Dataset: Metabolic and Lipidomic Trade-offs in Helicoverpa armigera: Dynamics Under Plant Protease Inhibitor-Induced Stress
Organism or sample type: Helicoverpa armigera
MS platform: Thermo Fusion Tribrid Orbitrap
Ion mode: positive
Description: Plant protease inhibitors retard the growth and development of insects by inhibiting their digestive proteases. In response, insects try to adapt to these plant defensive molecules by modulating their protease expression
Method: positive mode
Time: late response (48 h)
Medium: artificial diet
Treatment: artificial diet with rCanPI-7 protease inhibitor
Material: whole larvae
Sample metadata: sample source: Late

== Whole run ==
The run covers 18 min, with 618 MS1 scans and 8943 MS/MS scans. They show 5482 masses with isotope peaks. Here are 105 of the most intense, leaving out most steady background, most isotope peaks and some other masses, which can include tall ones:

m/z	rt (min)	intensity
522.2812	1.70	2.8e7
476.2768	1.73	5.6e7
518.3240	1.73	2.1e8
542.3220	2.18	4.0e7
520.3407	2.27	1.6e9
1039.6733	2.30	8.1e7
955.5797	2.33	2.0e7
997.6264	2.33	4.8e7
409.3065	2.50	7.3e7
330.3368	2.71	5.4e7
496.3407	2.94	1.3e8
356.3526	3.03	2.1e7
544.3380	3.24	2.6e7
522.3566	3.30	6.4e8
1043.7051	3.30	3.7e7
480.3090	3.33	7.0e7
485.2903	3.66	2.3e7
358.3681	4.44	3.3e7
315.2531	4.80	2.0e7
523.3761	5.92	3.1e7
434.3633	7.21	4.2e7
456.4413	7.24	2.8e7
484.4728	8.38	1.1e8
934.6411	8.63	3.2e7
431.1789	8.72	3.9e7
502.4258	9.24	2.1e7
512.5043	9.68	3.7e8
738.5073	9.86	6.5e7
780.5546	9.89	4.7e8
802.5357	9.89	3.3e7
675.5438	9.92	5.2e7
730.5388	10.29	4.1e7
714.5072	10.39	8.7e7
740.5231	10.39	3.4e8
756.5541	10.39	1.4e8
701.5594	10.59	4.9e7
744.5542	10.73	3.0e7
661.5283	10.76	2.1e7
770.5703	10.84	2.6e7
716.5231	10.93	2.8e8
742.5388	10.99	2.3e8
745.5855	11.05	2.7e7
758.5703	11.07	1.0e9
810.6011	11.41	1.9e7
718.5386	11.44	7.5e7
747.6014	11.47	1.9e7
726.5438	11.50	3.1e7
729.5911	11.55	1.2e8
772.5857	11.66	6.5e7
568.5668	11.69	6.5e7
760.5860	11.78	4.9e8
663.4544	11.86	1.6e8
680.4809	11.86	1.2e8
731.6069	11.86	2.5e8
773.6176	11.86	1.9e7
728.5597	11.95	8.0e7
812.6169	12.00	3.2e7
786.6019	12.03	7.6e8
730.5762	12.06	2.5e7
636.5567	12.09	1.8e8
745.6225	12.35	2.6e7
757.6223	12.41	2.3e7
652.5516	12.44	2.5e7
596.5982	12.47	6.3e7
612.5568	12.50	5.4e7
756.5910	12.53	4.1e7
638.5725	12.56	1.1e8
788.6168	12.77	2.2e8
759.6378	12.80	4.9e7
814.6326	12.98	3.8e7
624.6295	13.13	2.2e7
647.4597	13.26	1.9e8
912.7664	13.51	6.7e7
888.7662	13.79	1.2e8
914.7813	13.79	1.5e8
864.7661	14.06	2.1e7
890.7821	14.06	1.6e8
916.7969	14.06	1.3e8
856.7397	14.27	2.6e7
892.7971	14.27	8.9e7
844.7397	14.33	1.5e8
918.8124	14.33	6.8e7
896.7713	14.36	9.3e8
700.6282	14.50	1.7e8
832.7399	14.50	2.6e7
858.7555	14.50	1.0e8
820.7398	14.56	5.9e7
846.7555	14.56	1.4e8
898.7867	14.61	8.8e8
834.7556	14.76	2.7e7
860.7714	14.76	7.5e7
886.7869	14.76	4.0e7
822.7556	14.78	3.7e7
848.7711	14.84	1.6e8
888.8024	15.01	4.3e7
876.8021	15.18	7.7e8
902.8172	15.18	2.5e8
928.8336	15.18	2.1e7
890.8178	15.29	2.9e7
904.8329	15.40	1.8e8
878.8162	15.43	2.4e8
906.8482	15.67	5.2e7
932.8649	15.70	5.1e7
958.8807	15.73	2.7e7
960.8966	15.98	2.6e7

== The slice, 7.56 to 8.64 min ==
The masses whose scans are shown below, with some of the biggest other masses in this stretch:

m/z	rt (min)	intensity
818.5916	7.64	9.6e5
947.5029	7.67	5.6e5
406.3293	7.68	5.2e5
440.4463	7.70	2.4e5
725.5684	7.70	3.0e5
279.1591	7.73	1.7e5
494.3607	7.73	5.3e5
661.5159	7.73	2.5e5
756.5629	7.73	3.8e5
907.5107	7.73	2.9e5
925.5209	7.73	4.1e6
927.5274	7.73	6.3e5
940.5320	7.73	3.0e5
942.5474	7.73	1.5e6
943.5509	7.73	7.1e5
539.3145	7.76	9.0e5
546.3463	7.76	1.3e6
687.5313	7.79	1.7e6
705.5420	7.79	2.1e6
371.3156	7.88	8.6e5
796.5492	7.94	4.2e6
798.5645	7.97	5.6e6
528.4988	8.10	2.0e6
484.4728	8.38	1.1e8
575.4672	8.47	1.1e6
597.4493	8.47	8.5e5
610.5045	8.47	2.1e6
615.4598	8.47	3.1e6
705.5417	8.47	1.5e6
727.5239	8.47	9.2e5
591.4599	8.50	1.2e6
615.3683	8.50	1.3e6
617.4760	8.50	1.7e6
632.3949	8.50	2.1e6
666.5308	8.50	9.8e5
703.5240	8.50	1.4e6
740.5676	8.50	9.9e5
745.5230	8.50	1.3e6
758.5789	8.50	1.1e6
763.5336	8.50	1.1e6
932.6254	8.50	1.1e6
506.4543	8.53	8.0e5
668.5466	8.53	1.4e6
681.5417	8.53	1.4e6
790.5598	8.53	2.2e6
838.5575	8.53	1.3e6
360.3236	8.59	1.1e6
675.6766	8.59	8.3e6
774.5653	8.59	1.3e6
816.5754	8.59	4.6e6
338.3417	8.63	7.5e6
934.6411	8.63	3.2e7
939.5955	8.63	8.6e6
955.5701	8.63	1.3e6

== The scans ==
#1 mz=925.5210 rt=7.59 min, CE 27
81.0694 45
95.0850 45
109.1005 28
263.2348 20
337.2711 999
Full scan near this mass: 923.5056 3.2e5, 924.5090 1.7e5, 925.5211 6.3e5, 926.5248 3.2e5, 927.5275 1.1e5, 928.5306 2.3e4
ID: Likely DLCL 36:4, CCCCCC=CC=CCCCCCCCCC(=O)OCC(O)COP(=O)(O)OCC(O)COP(=O)(O)OCC(O)COC(=O)CCCCCCCCC=CC=CCCCCC or a close isomer (C45H82O15P2, [M+H]+). Confidence 0.74. Likely class: Glycerophospholipids.
Ranked candidates for C45H82O15P2 [M+H]+: DLCL 36:4, CCCCCC=CC=CCCCCCCCCC(=O)OCC(O)COP(=O)(O)OCC(O)COP(=O)(O)OCC(O)COC(=O)CCCCCCCCC=CC=CCCCCC: 0.40; none of these: 0.60
Peaks: 337.2711 = C21H37O3+; 95.0850 = C7H11+; 81.0694 = C6H9+

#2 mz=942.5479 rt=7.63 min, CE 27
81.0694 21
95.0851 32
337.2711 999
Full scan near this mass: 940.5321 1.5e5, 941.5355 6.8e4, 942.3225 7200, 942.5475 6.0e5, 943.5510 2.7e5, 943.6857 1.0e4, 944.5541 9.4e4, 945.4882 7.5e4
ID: Elutes with scan 1, and together they fit one molecule, C45H82O15P2, as [M+H]+ there and [M+NH4]+ here. [M+NH4]+ of C45H82O15P2; a weak lead is DLCL 36:4, CCCCCC=CC=CCCCCCCCCC(=O)OCC(O)COP(=O)(O)OCC(O)COP(=O)(O)OCC(O)COC(=O)CCCCCCCCC=CC=CCCCCC or something close to it. Confidence 0.66. Likely class: Glycerophospholipids. Another ion of the same compound would help confirm this.
Peaks: 337.2711 = C21H37O3+

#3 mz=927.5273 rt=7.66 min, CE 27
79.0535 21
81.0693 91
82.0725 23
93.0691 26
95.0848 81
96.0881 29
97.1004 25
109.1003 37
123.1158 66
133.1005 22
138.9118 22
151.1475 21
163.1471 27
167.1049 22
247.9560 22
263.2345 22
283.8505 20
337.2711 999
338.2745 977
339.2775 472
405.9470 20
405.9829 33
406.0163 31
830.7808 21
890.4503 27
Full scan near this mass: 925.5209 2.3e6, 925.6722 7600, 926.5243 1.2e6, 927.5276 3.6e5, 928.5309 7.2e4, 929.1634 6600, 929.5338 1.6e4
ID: Ion formula probably C45H83O15P2+. What was isolated is the M+2 isotope of that ion.

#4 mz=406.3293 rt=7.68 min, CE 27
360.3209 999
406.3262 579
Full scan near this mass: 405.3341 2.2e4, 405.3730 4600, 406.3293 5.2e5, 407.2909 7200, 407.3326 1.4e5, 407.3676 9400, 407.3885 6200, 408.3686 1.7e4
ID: Ion formula C23H45NNaO3+; adduct and structure open. A better scan would help confirm this. Confidence 0.90.
Ranked candidates for C23H45NO3 [M+Na]+: Serinolamide A, CCCCCCCCCCCCCC=CCCC(=O)N(C)C(CO)COC: 0.09; 11-(dodecanoylamino)undecanoic acid, CCCCCCCCCCCC(=O)NCCCCCCCCCCC(=O)O: 0.03; none of these: 0.88
Peaks: 406.3262 = C23H45NNaO3+ (precursor); 360.3209 = C22H43NNaO+

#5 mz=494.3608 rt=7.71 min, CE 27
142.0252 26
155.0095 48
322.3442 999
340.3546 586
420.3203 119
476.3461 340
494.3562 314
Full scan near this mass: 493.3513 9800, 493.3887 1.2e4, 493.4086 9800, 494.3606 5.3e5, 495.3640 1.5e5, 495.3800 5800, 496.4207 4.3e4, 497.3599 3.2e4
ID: [M+H]+ of LPE O-20:1, C25H52NO6P. Confidence 0.91.
Peaks: 494.3562 = C25H53NO6P+ (precursor); 476.3461 = C25H51NO5P+; 420.3203 = C22H47NO4P+; 340.3546 = C22H46NO+; 322.3442 = C22H44N+; 155.0095 = C3H8O5P+

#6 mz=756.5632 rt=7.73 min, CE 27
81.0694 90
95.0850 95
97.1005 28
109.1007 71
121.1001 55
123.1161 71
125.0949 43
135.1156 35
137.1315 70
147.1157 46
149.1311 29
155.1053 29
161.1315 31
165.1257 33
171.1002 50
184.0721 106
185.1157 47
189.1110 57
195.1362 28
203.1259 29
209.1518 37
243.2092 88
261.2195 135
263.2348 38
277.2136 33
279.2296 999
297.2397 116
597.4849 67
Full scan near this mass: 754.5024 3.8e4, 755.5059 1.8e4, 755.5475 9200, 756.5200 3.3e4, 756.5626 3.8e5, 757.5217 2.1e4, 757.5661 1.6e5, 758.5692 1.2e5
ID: Formula candidates: C42H78NO10+, score 0.84. If right, neutral C42H77NO10, [M+H]+. Under C42H78NO10+: fragment formulas: 597.4849 C39H65O4+, 297.2397 C18H33O3+, 279.2296 C18H31O2+, 261.2195 C18H29O+, 243.2092 C18H27+, 189.1110 C9H17O4+, 185.1157 C10H17O3+, 171.1002 C9H15O3+, 147.1157 C11H15+, 137.1315 C10H17+, 125.0949 C8H13O+, 123.1161 C9H15+, 121.1001 C9H13+, 109.1007 C8H13+, 95.0850 C7H11+, 81.0694 C6H9+.

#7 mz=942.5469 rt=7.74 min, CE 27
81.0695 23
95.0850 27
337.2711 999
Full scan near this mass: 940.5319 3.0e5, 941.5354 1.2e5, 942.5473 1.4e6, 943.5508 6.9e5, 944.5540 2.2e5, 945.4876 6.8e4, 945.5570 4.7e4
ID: Comes out with scan 1, and the two masses fit one molecule, C45H82O15P2, as [M+H]+ there and [M+NH4]+ here. [M+NH4]+ of C45H82O15P2; a weak lead is DLCL 36:4, CCCCCC=CC=CCCCCCCCCC(=O)OCC(O)COP(=O)(O)OCC(O)COP(=O)(O)OCC(O)COC(=O)CCCCCCCCC=CC=CCCCCC or something close to it. Confidence 0.66. Likely class: Glycerophospholipids. Another ion of the same compound would help confirm this.
Peaks: 337.2711 = C21H37O3+

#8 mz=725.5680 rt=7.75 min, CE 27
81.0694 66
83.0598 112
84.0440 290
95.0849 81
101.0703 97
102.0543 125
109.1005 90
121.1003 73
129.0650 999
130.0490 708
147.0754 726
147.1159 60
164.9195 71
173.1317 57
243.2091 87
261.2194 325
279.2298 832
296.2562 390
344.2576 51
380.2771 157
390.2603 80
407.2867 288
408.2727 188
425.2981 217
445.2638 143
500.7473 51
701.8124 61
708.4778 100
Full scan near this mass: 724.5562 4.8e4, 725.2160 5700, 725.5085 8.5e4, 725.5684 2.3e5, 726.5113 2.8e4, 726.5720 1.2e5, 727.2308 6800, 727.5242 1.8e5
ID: Formula candidates: C41H77N2O8+, score 0.75. Under C41H77N2O8+: assigned product ions: 425.2981 C23H41N2O5+, 408.2727 C23H38NO5+, 407.2867 C23H39N2O4+, 390.2603 C23H36NO4+, 380.2771 C22H38NO4+, 344.2576 C22H34NO2+, 296.2562 C18H34NO2+, 279.2298 C18H31O2+, 261.2194 C18H29O+, 243.2091 C18H27+, 173.1317 C13H17+, 147.1159 C11H15+, 147.0754 C5H11N2O3+, 130.0490 C5H8NO3+, 129.0650 C5H9N2O2+, 121.1003 C9H13+, 109.1005 C8H13+, 102.0543 C4H8NO2+, 101.0703 C4H9N2O+, 95.0849 C7H11+, 84.0440 C4H6NO+, 83.0598 C4H7N2+, 81.0694 C6H9+.

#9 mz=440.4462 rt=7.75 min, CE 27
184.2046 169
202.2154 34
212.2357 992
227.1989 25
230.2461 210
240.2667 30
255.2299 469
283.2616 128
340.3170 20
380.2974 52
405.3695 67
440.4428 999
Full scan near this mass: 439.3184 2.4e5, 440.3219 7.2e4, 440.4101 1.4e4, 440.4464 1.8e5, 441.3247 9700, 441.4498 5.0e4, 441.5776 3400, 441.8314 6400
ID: Ion formula probably C28H58NO2+. Confidence 0.88. Likely class: Fatty Acyls.
Peaks: 440.4428 = C28H58NO2+ (precursor); 283.2616 = C18H35O2+; 255.2299 = C16H31O2+; 230.2461 = C14H32NO+; 212.2357 = C14H30N+; 184.2046 = C12H26N+

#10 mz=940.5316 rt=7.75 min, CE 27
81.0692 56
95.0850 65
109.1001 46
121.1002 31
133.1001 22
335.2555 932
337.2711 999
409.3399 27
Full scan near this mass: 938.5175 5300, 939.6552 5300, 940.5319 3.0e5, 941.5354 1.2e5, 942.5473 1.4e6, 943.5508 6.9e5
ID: Ion formula probably C45H84NO15P2+. Another ion of the same compound would help confirm this. Confidence 0.80.
Peaks: 337.2711 = C21H37O3+; 335.2555 = C21H35O3+; 109.1001 = C8H13+; 95.0850 = C7H11+; 81.0692 = C6H9+

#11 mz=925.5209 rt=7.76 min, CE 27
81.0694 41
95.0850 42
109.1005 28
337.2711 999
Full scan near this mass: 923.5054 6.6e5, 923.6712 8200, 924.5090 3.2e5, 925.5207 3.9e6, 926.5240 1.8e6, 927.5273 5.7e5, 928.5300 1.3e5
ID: Likely DLCL 36:4, CCCCCC=CC=CCCCCCCCCC(=O)OCC(O)COP(=O)(O)OCC(O)COP(=O)(O)OCC(O)COC(=O)CCCCCCCCC=CC=CCCCCC or a close isomer (C45H82O15P2, [M+H]+). Confidence 0.74. Likely class: Glycerophospholipids.
Ranked candidates for C45H82O15P2 [M+H]+: DLCL 36:4, CCCCCC=CC=CCCCCCCCCC(=O)OCC(O)COP(=O)(O)OCC(O)COP(=O)(O)OCC(O)COC(=O)CCCCCCCCC=CC=CCCCCC: 0.40; none of these: 0.60
Peaks: 337.2711 = C21H37O3+; 95.0850 = C7H11+; 81.0694 = C6H9+

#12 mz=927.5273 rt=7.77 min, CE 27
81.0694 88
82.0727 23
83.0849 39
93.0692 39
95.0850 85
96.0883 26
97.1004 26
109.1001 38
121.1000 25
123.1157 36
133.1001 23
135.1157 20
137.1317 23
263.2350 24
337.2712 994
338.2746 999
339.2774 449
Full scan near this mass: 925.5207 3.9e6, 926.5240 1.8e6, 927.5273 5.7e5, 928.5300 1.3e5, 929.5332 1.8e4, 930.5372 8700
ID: Ion formula probably C45H83O15P2+. What was isolated is the M+2 isotope of that ion.

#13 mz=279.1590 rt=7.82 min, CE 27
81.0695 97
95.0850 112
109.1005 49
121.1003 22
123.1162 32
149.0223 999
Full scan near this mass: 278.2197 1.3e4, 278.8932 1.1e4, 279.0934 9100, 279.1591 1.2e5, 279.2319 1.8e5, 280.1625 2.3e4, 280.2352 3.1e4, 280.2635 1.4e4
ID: C16H23O4+; most likely C16H22O4 as [M+H]+. No structure assigned. Confidence 0.97. Likely class: Benzene and substituted derivatives. The spectrum may be mixed.
Peaks: 149.0223 = C8H5O3+; 109.1005 = C8H13+; 95.0850 = C7H11+; 81.0695 = C6H9+

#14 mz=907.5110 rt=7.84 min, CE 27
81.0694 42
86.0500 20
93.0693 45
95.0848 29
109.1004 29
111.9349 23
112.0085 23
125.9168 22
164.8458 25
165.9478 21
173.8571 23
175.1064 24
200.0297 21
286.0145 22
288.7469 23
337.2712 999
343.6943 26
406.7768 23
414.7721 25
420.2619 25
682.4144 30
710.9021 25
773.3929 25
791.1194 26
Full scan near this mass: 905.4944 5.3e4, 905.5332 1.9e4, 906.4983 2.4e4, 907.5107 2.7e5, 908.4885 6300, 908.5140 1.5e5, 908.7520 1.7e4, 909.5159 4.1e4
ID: Ion formula probably C45H81O14P2+. Another ion of the same compound would help confirm this. Confidence 0.82.
Peaks: 337.2712 = C21H37O3+; 93.0693 = C7H9+; 81.0694 = C6H9+

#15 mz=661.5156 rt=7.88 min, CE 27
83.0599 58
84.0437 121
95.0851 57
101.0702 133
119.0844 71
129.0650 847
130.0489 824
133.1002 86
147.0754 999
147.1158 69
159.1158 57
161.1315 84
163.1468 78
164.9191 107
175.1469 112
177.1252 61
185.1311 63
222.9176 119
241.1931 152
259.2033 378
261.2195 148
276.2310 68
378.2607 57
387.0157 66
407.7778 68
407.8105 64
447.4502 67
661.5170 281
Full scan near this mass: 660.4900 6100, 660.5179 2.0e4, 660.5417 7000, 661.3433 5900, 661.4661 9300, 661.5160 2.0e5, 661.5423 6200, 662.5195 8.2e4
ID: C39H69N2O6+; most likely C39H68N2O6 as [M+H]+. No structure assigned. Confidence 0.88.
Ranked candidates for C39H68N2O6 [M+H]+: CCC=CCC=CCC=CC(CCCCCCC(=O)NC(CCC(N)=O)C(=O)O)OC(=O)CCCCCCCCCCCCCCC (in silico): 0.08; CCCCCCCCCCCCCCCC(=O)OC(C)C=CCC=CCC=CCCCCCCCC(=O)NC(CCC(N)=O)C(=O)O (in silico): 0.05; CCC=CCC=CC(C=CCCCCCCCC(=O)NC(CCC(N)=O)C(=O)O)OC(=O)CCCCCCCCCCCCCCC (in silico): 0.03; none of these: 0.84
Peaks: 661.5170 = C39H69N2O6+ (precursor); 378.2607 = C22H36NO4+; 276.2310 = C18H30NO+; 261.2195 = C18H29O+; 259.2033 = C18H27O+; 241.1931 = C18H25+; 185.1311 = C14H17+; 175.1469 = C13H19+; 163.1468 = C12H19+; 161.1315 = C12H17+; 159.1158 = C12H15+; 147.1158 = C11H15+; 147.0754 = C5H11N2O3+; 133.1002 = C10H13+; 130.0489 = C5H8NO3+; 129.0650 = C5H9N2O2+; 119.0844 = C9H11+; 101.0702 = C4H9N2O+; 95.0851 = C7H11+; 84.0437 = C4H6NO+; 83.0599 = C4H7N2+

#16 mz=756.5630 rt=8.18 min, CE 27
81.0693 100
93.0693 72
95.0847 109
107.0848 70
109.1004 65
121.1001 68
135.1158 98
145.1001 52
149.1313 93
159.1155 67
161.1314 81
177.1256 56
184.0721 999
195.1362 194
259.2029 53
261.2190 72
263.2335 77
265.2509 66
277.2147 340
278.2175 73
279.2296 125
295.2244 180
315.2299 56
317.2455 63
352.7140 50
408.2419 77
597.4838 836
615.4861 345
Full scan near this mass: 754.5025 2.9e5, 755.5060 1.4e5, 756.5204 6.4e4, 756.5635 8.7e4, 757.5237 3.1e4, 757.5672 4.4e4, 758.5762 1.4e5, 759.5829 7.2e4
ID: By mass alone: 161.1314 C12H17+, 159.1155 C12H15+, 149.1313 C11H17+, 145.1001 C11H13+, 135.1158 C10H15+, 121.1001 C9H13+, 109.1004 C8H13+, 107.0848 C8H11+, 95.0847 C7H11+, 93.0693 C7H9+, 81.0693 C6H9+.

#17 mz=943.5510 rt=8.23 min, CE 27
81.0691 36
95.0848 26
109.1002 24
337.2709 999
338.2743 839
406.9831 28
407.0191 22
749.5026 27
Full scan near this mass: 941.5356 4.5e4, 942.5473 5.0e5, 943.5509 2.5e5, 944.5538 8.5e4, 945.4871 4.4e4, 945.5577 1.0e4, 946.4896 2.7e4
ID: Ion formula probably C47H75N8O12+. This spectrum alone may not be enough to confirm it. Confidence 0.65.
Peaks: 338.2743 = C14H36N5O4+; 337.2709 = C21H37O3+

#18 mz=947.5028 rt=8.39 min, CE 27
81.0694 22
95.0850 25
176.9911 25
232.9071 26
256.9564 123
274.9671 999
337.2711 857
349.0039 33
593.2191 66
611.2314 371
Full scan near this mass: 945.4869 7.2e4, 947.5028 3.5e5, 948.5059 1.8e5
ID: This mass peaks at the same time as that of scan 1, and together they fit one molecule, C45H82O15P2, as [M+H]+ there and [M+Na]+ here. Going by this scan only: [M+Na]+ of C45H82O15P2; a weak lead is CCCCCC=CCC=CCCCCCCCC(=O)OCC(O)COP(=O)(O)OCC(O)COP(=O)(O)OCC(O)COC(=O)CCCCCCCC=CCC=CCCCCC or something close to it. Confidence 0.65.
Peaks: 611.2314 = C24H46NaO12P2+; 337.2711 = C21H37O3+; 274.9671 = C3H10NaO9P2+; 256.9564 = C3H8NaO8P2+

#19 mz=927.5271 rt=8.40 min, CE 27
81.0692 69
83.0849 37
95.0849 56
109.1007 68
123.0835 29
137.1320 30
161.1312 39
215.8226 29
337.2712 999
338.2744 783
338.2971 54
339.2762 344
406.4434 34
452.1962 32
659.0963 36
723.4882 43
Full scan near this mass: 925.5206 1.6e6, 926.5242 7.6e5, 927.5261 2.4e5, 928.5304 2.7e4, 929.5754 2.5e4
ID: Ion formula probably C45H83O15P2+. What was isolated is the M+2 isotope of that ion.

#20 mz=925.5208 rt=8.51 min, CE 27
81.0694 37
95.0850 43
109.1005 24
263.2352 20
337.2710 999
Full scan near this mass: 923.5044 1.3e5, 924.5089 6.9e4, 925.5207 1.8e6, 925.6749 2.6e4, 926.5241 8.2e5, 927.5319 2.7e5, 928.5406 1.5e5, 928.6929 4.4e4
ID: Likely DLCL 36:4, CCCCCC=CC=CCCCCCCCCC(=O)OCC(O)COP(=O)(O)OCC(O)COP(=O)(O)OCC(O)COC(=O)CCCCCCCCC=CC=CCCCCC or a close isomer (C45H82O15P2, [M+H]+). Confidence 0.74. Likely class: Glycerophospholipids.
Ranked candidates for C45H82O15P2 [M+H]+: DLCL 36:4, CCCCCC=CC=CCCCCCCCCC(=O)OCC(O)COP(=O)(O)OCC(O)COP(=O)(O)OCC(O)COC(=O)CCCCCCCCC=CC=CCCCCC: 0.40; none of these: 0.60
Peaks: 337.2710 = C21H37O3+; 95.0850 = C7H11+

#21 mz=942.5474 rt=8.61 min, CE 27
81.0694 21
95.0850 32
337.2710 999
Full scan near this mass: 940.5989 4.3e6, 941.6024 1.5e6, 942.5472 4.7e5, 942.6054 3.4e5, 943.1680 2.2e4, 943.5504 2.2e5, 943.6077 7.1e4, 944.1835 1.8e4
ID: This mass peaks at the same time as that of scan 1, and together they fit one molecule, C45H82O15P2, as [M+H]+ there and [M+NH4]+ here. That would make the ion C45H86NO15P2+.
Peaks: 337.2710 = C21H37O3+

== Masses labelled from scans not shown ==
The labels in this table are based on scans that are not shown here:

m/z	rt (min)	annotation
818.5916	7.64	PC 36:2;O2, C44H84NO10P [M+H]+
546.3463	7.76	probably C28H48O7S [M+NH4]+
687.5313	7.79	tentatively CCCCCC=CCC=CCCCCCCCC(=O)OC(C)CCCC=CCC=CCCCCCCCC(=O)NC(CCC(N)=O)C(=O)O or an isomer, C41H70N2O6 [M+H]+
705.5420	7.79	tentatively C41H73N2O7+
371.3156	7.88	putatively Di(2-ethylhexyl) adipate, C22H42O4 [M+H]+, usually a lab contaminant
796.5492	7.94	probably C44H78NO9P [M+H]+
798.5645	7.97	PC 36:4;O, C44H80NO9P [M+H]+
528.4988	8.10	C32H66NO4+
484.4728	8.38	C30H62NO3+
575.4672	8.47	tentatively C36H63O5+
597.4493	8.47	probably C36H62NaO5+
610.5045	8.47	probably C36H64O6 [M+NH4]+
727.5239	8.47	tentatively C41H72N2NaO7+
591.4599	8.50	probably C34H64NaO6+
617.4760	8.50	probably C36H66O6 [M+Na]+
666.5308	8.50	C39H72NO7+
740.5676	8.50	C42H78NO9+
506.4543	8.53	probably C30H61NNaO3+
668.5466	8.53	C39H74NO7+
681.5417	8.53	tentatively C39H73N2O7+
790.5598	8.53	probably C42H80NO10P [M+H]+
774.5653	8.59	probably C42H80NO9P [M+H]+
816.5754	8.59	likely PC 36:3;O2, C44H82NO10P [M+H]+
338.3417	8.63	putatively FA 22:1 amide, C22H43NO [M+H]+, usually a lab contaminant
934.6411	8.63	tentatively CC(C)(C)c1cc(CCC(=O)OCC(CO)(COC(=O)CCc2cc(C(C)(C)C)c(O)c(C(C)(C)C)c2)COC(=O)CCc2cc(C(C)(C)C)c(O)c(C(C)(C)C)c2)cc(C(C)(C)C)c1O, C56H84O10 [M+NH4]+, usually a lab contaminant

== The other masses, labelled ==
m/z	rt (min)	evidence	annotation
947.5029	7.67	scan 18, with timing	tentatively CCCCCC=CCC=CCCCCCCCC(=O)OCC(O)COP(=O)(O)OCC(O)COP(=O)(O)OCC(O)COC(=O)CCCCCCCC=CCC=CCCCCC or an isomer, C45H82O15P2 [M+Na]+, though it may just be [M+Na]+ of the molecule that gives 925.5209 (likely DLCL 36:4 or an isomer)
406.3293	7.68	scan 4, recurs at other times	probably C23H45NNaO3+ (perhaps background, or a peak's tail)
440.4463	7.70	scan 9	tentatively C28H58NO2+
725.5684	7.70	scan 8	unassigned
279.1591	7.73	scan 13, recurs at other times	probably C16H22O4 [M+H]+ (the spectrum may be mixed) (perhaps background, or a peak's tail)
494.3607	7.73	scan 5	LPE O-20:1, C25H52NO6P [M+H]+
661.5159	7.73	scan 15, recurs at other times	probably C39H68N2O6 [M+H]+ (perhaps background, or a peak's tail)
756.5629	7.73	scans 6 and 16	unassigned
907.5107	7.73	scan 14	tentatively C45H81O14P2+
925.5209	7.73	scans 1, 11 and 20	likely DLCL 36:4 or an isomer, C45H82O15P2 [M+H]+
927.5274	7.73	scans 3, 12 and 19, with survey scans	probably an isotope peak of 925.5209
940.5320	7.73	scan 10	tentatively C45H84NO15P2+
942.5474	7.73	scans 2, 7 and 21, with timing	probably [M+NH4]+ of the molecule that gives 925.5209 (likely DLCL 36:4 or an isomer)
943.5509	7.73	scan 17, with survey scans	probably an isotope peak of 942.5474, and not the ion that its scan alone suggests
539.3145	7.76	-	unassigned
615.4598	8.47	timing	probably [M+Na]+ of the molecule that gives 610.5045 (C36H64O6)
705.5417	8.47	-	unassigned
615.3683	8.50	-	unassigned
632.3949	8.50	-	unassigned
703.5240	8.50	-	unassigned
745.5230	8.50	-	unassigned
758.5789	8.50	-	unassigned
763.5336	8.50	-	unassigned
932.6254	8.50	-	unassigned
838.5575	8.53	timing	probably [M+Na]+ of the molecule that gives 816.5754 (likely PC 36:3;O2)
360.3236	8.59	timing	probably [M+Na]+ of the molecule that gives 338.3417 (putatively FA 22:1 amide), usually a lab contaminant
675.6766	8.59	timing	probably [2M+H]+ of the molecule that gives 338.3417 (putatively FA 22:1 amide), usually a lab contaminant
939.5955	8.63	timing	probably [M+Na]+ of the molecule that gives 934.6411 (C56H84O10), usually a lab contaminant
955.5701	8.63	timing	probably [M+K]+ of the molecule that gives 934.6411 (C56H84O10), usually a lab contaminant

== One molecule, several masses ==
- At 7.73 min, 2 masses probably come from one molecule, likely DLCL 36:4 or an isomer (C45H82O15P2): 925.5209 [M+H]+ and 942.5474 [M+NH4]+.
- At 8.47 min, 2 masses probably come from one molecule, C36H64O6: 610.5045 [M+NH4]+ and 615.4598 [M+Na]+.
- At 8.59 min, 2 masses probably come from one molecule, likely PC 36:3;O2 (C44H82NO10P): 816.5754 [M+H]+ and 838.5575 [M+Na]+.
- At 8.63 min, 3 masses probably come from one molecule, putatively FA 22:1 amide (C22H43NO), usually a lab contaminant: 338.3417 [M+H]+, 360.3236 [M+Na]+ and 675.6766 [2M+H]+.
- At 8.63 min, 3 masses probably come from one molecule, tentatively CC(C)(C)c1cc(CCC(=O)OCC(CO)(COC(=O)CCc2cc(C(C)(C)C)c(O)c(C(C)(C)C)c2)COC(=O)CCc2cc(C(C)(C)C)c(O)c(C(C)(C)C)c2)cc(C(C)(C)C)c1O (C56H84O10), usually a lab contaminant: 934.6411 [M+NH4]+, 939.5955 [M+Na]+ and 955.5701 [M+K]+.